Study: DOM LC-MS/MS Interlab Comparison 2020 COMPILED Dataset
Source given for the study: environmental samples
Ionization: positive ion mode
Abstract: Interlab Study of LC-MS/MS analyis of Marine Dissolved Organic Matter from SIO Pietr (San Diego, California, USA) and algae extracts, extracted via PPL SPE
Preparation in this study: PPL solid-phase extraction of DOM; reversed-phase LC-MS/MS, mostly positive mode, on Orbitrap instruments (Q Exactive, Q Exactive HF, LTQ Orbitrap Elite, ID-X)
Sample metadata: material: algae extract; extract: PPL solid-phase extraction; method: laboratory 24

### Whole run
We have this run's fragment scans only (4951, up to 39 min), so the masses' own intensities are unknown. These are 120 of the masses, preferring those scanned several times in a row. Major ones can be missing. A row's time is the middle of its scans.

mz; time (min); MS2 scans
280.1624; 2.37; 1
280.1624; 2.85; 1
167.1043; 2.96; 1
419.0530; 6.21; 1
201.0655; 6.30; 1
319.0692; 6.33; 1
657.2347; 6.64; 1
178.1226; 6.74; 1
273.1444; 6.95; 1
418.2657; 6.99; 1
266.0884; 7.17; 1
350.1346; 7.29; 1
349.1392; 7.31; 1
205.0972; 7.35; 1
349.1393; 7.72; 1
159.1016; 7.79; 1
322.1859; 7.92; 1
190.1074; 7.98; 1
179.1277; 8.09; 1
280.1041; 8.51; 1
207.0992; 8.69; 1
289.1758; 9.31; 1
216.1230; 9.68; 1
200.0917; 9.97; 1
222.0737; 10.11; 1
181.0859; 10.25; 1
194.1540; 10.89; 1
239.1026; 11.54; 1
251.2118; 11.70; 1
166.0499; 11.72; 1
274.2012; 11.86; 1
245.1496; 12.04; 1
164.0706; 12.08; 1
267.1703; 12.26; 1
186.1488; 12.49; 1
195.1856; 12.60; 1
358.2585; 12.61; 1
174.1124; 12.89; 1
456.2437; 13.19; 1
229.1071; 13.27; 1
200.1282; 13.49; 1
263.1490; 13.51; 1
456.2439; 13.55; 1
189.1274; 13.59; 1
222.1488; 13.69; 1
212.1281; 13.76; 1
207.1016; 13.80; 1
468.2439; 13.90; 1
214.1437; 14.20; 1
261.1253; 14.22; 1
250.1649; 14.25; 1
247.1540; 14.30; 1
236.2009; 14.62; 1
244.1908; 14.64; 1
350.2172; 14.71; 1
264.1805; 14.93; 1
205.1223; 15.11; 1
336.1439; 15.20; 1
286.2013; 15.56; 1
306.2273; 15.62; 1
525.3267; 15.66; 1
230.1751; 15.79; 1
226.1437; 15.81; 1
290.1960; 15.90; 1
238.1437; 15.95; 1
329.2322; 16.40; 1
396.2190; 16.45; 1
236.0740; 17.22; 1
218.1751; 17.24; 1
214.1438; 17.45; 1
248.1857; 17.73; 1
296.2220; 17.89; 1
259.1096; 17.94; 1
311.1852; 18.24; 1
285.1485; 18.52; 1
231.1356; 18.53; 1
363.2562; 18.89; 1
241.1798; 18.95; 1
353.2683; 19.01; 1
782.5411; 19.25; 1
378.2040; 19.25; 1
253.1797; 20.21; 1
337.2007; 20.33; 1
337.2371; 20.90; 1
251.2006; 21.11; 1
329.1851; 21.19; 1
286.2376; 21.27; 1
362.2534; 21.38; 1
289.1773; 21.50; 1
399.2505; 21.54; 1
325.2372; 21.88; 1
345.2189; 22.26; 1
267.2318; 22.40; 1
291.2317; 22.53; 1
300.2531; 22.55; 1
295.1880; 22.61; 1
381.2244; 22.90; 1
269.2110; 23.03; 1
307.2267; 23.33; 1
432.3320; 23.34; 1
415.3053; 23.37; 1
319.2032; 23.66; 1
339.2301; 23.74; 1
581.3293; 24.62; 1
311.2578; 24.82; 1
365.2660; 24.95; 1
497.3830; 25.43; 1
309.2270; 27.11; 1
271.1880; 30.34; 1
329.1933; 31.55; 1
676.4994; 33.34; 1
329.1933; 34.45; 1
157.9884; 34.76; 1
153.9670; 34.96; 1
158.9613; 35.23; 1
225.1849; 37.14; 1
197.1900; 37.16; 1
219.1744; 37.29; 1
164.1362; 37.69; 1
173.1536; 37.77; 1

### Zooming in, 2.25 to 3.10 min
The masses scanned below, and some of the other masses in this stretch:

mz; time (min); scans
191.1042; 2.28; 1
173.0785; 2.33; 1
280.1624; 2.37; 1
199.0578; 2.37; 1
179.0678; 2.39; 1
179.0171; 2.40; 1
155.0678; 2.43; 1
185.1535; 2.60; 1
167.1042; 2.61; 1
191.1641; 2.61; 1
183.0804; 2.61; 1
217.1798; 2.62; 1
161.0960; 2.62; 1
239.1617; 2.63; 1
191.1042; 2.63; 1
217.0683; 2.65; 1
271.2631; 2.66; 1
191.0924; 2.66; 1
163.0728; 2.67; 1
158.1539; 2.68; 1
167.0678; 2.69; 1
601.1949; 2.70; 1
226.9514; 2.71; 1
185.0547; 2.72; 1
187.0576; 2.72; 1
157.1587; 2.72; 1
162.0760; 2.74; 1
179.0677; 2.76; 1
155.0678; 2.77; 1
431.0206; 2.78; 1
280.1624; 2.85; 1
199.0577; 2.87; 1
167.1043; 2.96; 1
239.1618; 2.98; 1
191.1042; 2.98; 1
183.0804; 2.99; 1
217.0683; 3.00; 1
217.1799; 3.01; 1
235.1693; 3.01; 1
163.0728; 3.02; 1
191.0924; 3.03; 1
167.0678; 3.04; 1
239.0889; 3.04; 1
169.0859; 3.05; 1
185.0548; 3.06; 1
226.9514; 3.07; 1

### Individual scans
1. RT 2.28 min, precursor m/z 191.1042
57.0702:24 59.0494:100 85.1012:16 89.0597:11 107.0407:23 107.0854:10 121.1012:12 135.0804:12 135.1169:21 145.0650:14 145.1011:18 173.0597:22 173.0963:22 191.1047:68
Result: Ion formula C10H16NaO2+; adduct and structure open. (p = 0.93).
Fragment ions: 57.0702: C4H9+ | 59.0494: C3H7O+ | 85.1012: C6H13+ | 107.0854: C8H11+ | 135.0804: C9H11O+ | 191.1047: precursor

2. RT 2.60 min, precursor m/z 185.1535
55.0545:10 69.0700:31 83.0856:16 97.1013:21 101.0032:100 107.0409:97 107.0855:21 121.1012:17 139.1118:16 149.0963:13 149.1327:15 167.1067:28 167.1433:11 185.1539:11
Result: C11H21O2+; most likely C11H20O2 as [M+H]+. No structure assigned.

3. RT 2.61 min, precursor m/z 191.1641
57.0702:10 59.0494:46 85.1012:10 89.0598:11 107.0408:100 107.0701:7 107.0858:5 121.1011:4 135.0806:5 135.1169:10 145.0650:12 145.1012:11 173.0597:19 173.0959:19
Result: Tentative composition C10H23O3+.

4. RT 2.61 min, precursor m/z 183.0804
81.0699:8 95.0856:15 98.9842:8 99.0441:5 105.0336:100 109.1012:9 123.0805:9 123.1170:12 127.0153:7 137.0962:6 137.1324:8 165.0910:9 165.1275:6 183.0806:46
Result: C13H11O+; most likely C13H10O as [M+H]+. No structure assigned. (p = 0.98).
Chance of each structure for C13H10O [M+H]+: Benzophenone, O=C(c1ccccc1)c1ccccc1: 0.36 | not listed: 0.64
Fragment ions: 105.0336: C7H5O+ | 183.0806: precursor

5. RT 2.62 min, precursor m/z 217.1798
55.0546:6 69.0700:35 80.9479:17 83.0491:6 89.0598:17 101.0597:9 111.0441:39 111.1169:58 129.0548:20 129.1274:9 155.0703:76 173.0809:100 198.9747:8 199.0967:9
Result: C12H25O3+; most likely C12H24O3 as [M+H]+. No structure assigned.

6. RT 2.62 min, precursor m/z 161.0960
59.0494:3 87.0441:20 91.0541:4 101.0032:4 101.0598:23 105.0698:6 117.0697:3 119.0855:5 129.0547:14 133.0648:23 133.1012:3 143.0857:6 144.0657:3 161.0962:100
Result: Ion formula C11H13O+; adduct and structure open.

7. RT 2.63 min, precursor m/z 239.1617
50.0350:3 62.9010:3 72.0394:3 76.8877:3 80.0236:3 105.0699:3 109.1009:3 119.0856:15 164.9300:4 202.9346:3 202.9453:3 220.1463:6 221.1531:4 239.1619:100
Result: Tentative composition C12H24NaO3+. This ion alone may not settle the call.

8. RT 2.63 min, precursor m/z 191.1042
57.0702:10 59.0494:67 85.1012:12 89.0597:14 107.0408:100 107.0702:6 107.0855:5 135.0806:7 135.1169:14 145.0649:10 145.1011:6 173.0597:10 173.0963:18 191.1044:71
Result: Ion formula C10H16NaO2+; adduct and structure open.

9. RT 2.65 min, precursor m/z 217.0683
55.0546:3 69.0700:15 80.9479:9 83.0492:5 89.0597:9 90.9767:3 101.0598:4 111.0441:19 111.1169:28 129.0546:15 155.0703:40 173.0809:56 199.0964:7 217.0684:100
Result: Tentative composition C7H14NaO6+. This ion alone may not settle the call.

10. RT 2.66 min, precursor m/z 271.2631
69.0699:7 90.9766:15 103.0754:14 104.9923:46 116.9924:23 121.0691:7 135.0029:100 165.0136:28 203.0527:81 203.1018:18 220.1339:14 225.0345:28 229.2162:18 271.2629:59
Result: C17H35O2+; most likely C17H34O2 as [M+H]+. No structure assigned. Some main peaks are unassigned, so the spectrum may be mixed.

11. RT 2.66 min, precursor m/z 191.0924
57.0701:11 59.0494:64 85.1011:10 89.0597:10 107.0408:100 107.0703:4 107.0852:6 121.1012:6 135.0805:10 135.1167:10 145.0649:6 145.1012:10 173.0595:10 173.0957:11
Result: Losses from the precursor: C5H8O4 to 59.0494. By mass alone: 145.1012 C11H13+, 135.0805 C9H11O+, 89.0597 C4H9O2+, 85.1011 C6H13+, 59.0494 C3H7O+, 57.0701 C4H9+. No formula scored well. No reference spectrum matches.

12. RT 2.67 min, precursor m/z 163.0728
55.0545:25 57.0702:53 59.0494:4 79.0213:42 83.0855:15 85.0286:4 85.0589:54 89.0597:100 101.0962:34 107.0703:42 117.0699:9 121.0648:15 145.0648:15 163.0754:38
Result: C10H11O2+; most likely C10H10O2 as [M+H]+. No structure assigned.

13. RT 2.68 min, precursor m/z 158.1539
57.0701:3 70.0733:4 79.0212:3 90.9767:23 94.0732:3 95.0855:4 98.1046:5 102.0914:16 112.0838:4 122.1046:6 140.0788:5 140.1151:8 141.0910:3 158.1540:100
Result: Tentative composition C9H20NO+. A better scan would help confirm this.

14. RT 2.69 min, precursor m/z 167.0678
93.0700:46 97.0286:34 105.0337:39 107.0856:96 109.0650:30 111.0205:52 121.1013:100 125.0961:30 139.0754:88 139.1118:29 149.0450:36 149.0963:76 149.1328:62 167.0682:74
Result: By mass alone: 97.0286 C5H5O2+. No formula scored well. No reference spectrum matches.

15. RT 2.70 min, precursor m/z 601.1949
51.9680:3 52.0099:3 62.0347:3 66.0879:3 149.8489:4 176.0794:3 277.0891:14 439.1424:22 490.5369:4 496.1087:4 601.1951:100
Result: C21H38NaO18+; most likely C21H38O18 as [M+Na]+. No structure assigned. (p = 0.97).
Fragment ions: 277.0891: C9H18NaO8+ | 439.1424: C15H28NaO13+ | 601.1951: precursor

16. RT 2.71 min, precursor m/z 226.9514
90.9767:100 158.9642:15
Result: Reads as salt cluster ion. (p = 0.97)

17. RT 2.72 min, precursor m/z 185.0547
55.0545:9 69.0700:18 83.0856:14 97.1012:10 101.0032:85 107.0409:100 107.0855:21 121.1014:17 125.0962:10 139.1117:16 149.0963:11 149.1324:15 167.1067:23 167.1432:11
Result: By mass alone: 55.0545 C4H7+. No formula scored well. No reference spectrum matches.

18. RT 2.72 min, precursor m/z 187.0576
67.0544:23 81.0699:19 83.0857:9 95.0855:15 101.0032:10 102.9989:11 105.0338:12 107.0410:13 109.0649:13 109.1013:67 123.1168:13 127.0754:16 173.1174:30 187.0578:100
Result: Tentative composition C6H12NaO5+. This ion alone may not settle the call. Some main peaks are unassigned, so the spectrum may be mixed.

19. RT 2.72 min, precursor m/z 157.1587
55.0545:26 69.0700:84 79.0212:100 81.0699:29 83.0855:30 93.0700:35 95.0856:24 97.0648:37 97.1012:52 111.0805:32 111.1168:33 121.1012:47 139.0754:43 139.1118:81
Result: C10H21O+; most likely C10H20O as [M+H]+. No structure assigned.

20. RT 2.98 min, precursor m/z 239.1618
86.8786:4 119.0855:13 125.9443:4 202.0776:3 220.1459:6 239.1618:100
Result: Tentative composition C12H24NaO3+. This ion alone may not settle the call.

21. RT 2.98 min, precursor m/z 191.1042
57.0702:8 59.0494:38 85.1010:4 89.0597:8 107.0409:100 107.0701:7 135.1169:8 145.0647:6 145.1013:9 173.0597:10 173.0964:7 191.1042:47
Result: Tentative composition C10H16NaO2+. A better scan would help confirm this. Some main peaks are unassigned, so the spectrum may be mixed.

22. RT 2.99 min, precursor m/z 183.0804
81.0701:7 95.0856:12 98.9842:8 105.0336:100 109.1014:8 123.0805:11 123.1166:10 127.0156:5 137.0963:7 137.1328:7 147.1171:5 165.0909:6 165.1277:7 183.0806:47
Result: C13H11O+; most likely C13H10O as [M+H]+. No structure assigned. (p = 0.97).
Chance of each structure for C13H10O [M+H]+: Benzophenone, O=C(c1ccccc1)c1ccccc1: 0.36 | not listed: 0.64
Fragment ions: 105.0336: C7H5O+ | 183.0806: precursor

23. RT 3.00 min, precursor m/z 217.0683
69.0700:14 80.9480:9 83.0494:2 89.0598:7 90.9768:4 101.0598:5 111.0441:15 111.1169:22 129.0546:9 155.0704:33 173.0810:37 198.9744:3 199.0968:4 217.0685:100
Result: Tentative composition C7H14NaO6+. This ion alone may not settle the call.

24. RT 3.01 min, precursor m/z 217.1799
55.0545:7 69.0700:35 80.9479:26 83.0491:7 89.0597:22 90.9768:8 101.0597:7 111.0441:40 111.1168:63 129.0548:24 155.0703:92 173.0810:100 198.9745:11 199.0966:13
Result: C12H25O3+; most likely C12H24O3 as [M+H]+. No structure assigned.

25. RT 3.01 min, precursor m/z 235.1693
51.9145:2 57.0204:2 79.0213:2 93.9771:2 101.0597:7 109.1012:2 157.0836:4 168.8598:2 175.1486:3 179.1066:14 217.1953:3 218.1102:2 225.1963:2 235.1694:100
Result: C15H23O2+; most likely C15H22O2 as [M+H]+. No structure assigned.

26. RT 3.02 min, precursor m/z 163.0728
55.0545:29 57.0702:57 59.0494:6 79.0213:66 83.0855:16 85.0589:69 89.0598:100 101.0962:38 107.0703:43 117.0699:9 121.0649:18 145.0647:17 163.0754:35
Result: C10H11O2+; most likely C10H10O2 as [M+H]+. No structure assigned.

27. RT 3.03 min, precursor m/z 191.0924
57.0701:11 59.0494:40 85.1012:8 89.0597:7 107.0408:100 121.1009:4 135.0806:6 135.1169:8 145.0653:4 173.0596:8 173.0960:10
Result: Losses from the precursor: C5H8O4 to 59.0494. By mass alone: 135.0806 C9H11O+, 89.0597 C4H9O2+, 85.1012 C6H13+, 59.0494 C3H7O+, 57.0701 C4H9+. No formula scored well. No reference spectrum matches.

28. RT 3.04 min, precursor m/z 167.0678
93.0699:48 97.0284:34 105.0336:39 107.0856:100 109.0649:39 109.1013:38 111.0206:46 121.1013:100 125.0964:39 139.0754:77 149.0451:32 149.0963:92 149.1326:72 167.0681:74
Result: By mass alone: 97.0284 C5H5O2+. No formula scored well. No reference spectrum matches.

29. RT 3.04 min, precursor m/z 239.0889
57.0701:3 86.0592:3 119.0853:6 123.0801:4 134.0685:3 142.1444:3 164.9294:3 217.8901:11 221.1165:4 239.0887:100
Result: Tentative composition C10H16NaO5+. This ion alone may not settle the call.

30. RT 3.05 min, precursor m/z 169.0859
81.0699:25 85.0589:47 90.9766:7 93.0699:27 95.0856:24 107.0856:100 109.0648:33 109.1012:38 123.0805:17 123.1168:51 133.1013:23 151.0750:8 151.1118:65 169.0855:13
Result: C9H13O3+; most likely C9H12O3 as [M+H]+. No structure assigned. (p = 0.75).
Fragment ions: 81.0699: C6H9+ | 93.0699: C7H9+ | 95.0856: C7H11+ | 107.0856: C8H11+ | 109.0648: C7H9O+ | 123.0805: C8H11O+ | 151.0750: C9H11O2+ | 169.0855: precursor

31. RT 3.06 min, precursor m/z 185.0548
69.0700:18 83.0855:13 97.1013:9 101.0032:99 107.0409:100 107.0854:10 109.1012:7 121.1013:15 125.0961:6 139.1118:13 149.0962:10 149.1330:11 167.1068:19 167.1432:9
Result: No formula scored well. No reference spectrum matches.

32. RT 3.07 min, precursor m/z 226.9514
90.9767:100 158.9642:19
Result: Reads as salt cluster ion. (p = 0.65)

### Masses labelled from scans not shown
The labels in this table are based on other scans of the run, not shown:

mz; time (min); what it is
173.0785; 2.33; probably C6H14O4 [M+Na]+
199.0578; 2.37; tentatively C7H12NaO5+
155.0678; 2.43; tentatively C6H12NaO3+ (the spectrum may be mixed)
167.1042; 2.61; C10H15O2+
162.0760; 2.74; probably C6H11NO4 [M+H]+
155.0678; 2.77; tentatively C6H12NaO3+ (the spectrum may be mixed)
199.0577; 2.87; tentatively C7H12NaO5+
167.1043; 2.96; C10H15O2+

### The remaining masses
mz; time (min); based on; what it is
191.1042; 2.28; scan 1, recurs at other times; C10H16NaO2+ (perhaps background, or a peak's tail)
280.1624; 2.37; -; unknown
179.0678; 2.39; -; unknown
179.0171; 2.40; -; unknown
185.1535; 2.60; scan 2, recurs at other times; probably C11H20O2 [M+H]+ (perhaps background, or a peak's tail)
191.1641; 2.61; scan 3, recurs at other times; tentatively C10H23O3+ (perhaps background, or a peak's tail)
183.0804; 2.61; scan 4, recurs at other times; probably C13H10O [M+H]+ (perhaps background, or a peak's tail)
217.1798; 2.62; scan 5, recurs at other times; probably C12H24O3 [M+H]+ (perhaps background, or a peak's tail)
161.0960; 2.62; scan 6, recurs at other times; probably C11H13O+ (perhaps background, or a peak's tail)
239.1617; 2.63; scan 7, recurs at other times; tentatively C12H24NaO3+ (perhaps background, or a peak's tail)
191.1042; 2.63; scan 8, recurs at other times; probably C10H16NaO2+ (perhaps background, or a peak's tail)
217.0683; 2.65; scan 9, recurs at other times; tentatively C7H14NaO6+ (perhaps background, or a peak's tail)
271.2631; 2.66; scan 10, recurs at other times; probably C17H34O2 [M+H]+ (the spectrum may be mixed) (perhaps background, or a peak's tail)
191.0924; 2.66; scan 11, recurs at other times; unknown (perhaps background, or a peak's tail)
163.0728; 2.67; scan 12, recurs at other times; probably C10H10O2 [M+H]+ (perhaps background, or a peak's tail)
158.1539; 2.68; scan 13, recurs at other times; tentatively C9H20NO+ (perhaps background, or a peak's tail)
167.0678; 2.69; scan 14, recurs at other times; unknown (perhaps background, or a peak's tail)
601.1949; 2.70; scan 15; probably C21H38O18 [M+Na]+
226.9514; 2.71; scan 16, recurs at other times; probably a salt cluster ion (perhaps background, or a peak's tail)
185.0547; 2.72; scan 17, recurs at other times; unknown (perhaps background, or a peak's tail)
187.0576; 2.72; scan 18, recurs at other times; tentatively C6H12NaO5+ (the spectrum may be mixed) (perhaps background, or a peak's tail)
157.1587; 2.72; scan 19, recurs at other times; probably C10H20O [M+H]+ (perhaps background, or a peak's tail)
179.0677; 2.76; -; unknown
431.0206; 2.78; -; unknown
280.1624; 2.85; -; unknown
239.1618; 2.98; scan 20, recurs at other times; tentatively C12H24NaO3+ (perhaps background, or a peak's tail)
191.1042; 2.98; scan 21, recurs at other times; tentatively C10H16NaO2+ (the spectrum may be mixed) (perhaps background, or a peak's tail)
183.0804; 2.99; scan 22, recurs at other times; probably C13H10O [M+H]+ (perhaps background, or a peak's tail)
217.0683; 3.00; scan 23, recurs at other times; tentatively C7H14NaO6+ (perhaps background, or a peak's tail)
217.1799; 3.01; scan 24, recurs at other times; probably C12H24O3 [M+H]+ (perhaps background, or a peak's tail)
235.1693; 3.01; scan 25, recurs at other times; probably C15H22O2 [M+H]+ (perhaps background, or a peak's tail)
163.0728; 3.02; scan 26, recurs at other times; probably C10H10O2 [M+H]+ (perhaps background, or a peak's tail)
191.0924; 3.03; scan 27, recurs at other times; unknown (perhaps background, or a peak's tail)
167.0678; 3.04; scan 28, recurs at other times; unknown (perhaps background, or a peak's tail)
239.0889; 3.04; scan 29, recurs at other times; tentatively C10H16NaO5+ (perhaps background, or a peak's tail)
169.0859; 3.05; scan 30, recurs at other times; probably C9H12O3 [M+H]+ (perhaps background, or a peak's tail)
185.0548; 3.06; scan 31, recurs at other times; unknown (perhaps background, or a peak's tail)
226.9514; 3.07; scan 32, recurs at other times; probably a salt cluster ion (perhaps background, or a peak's tail)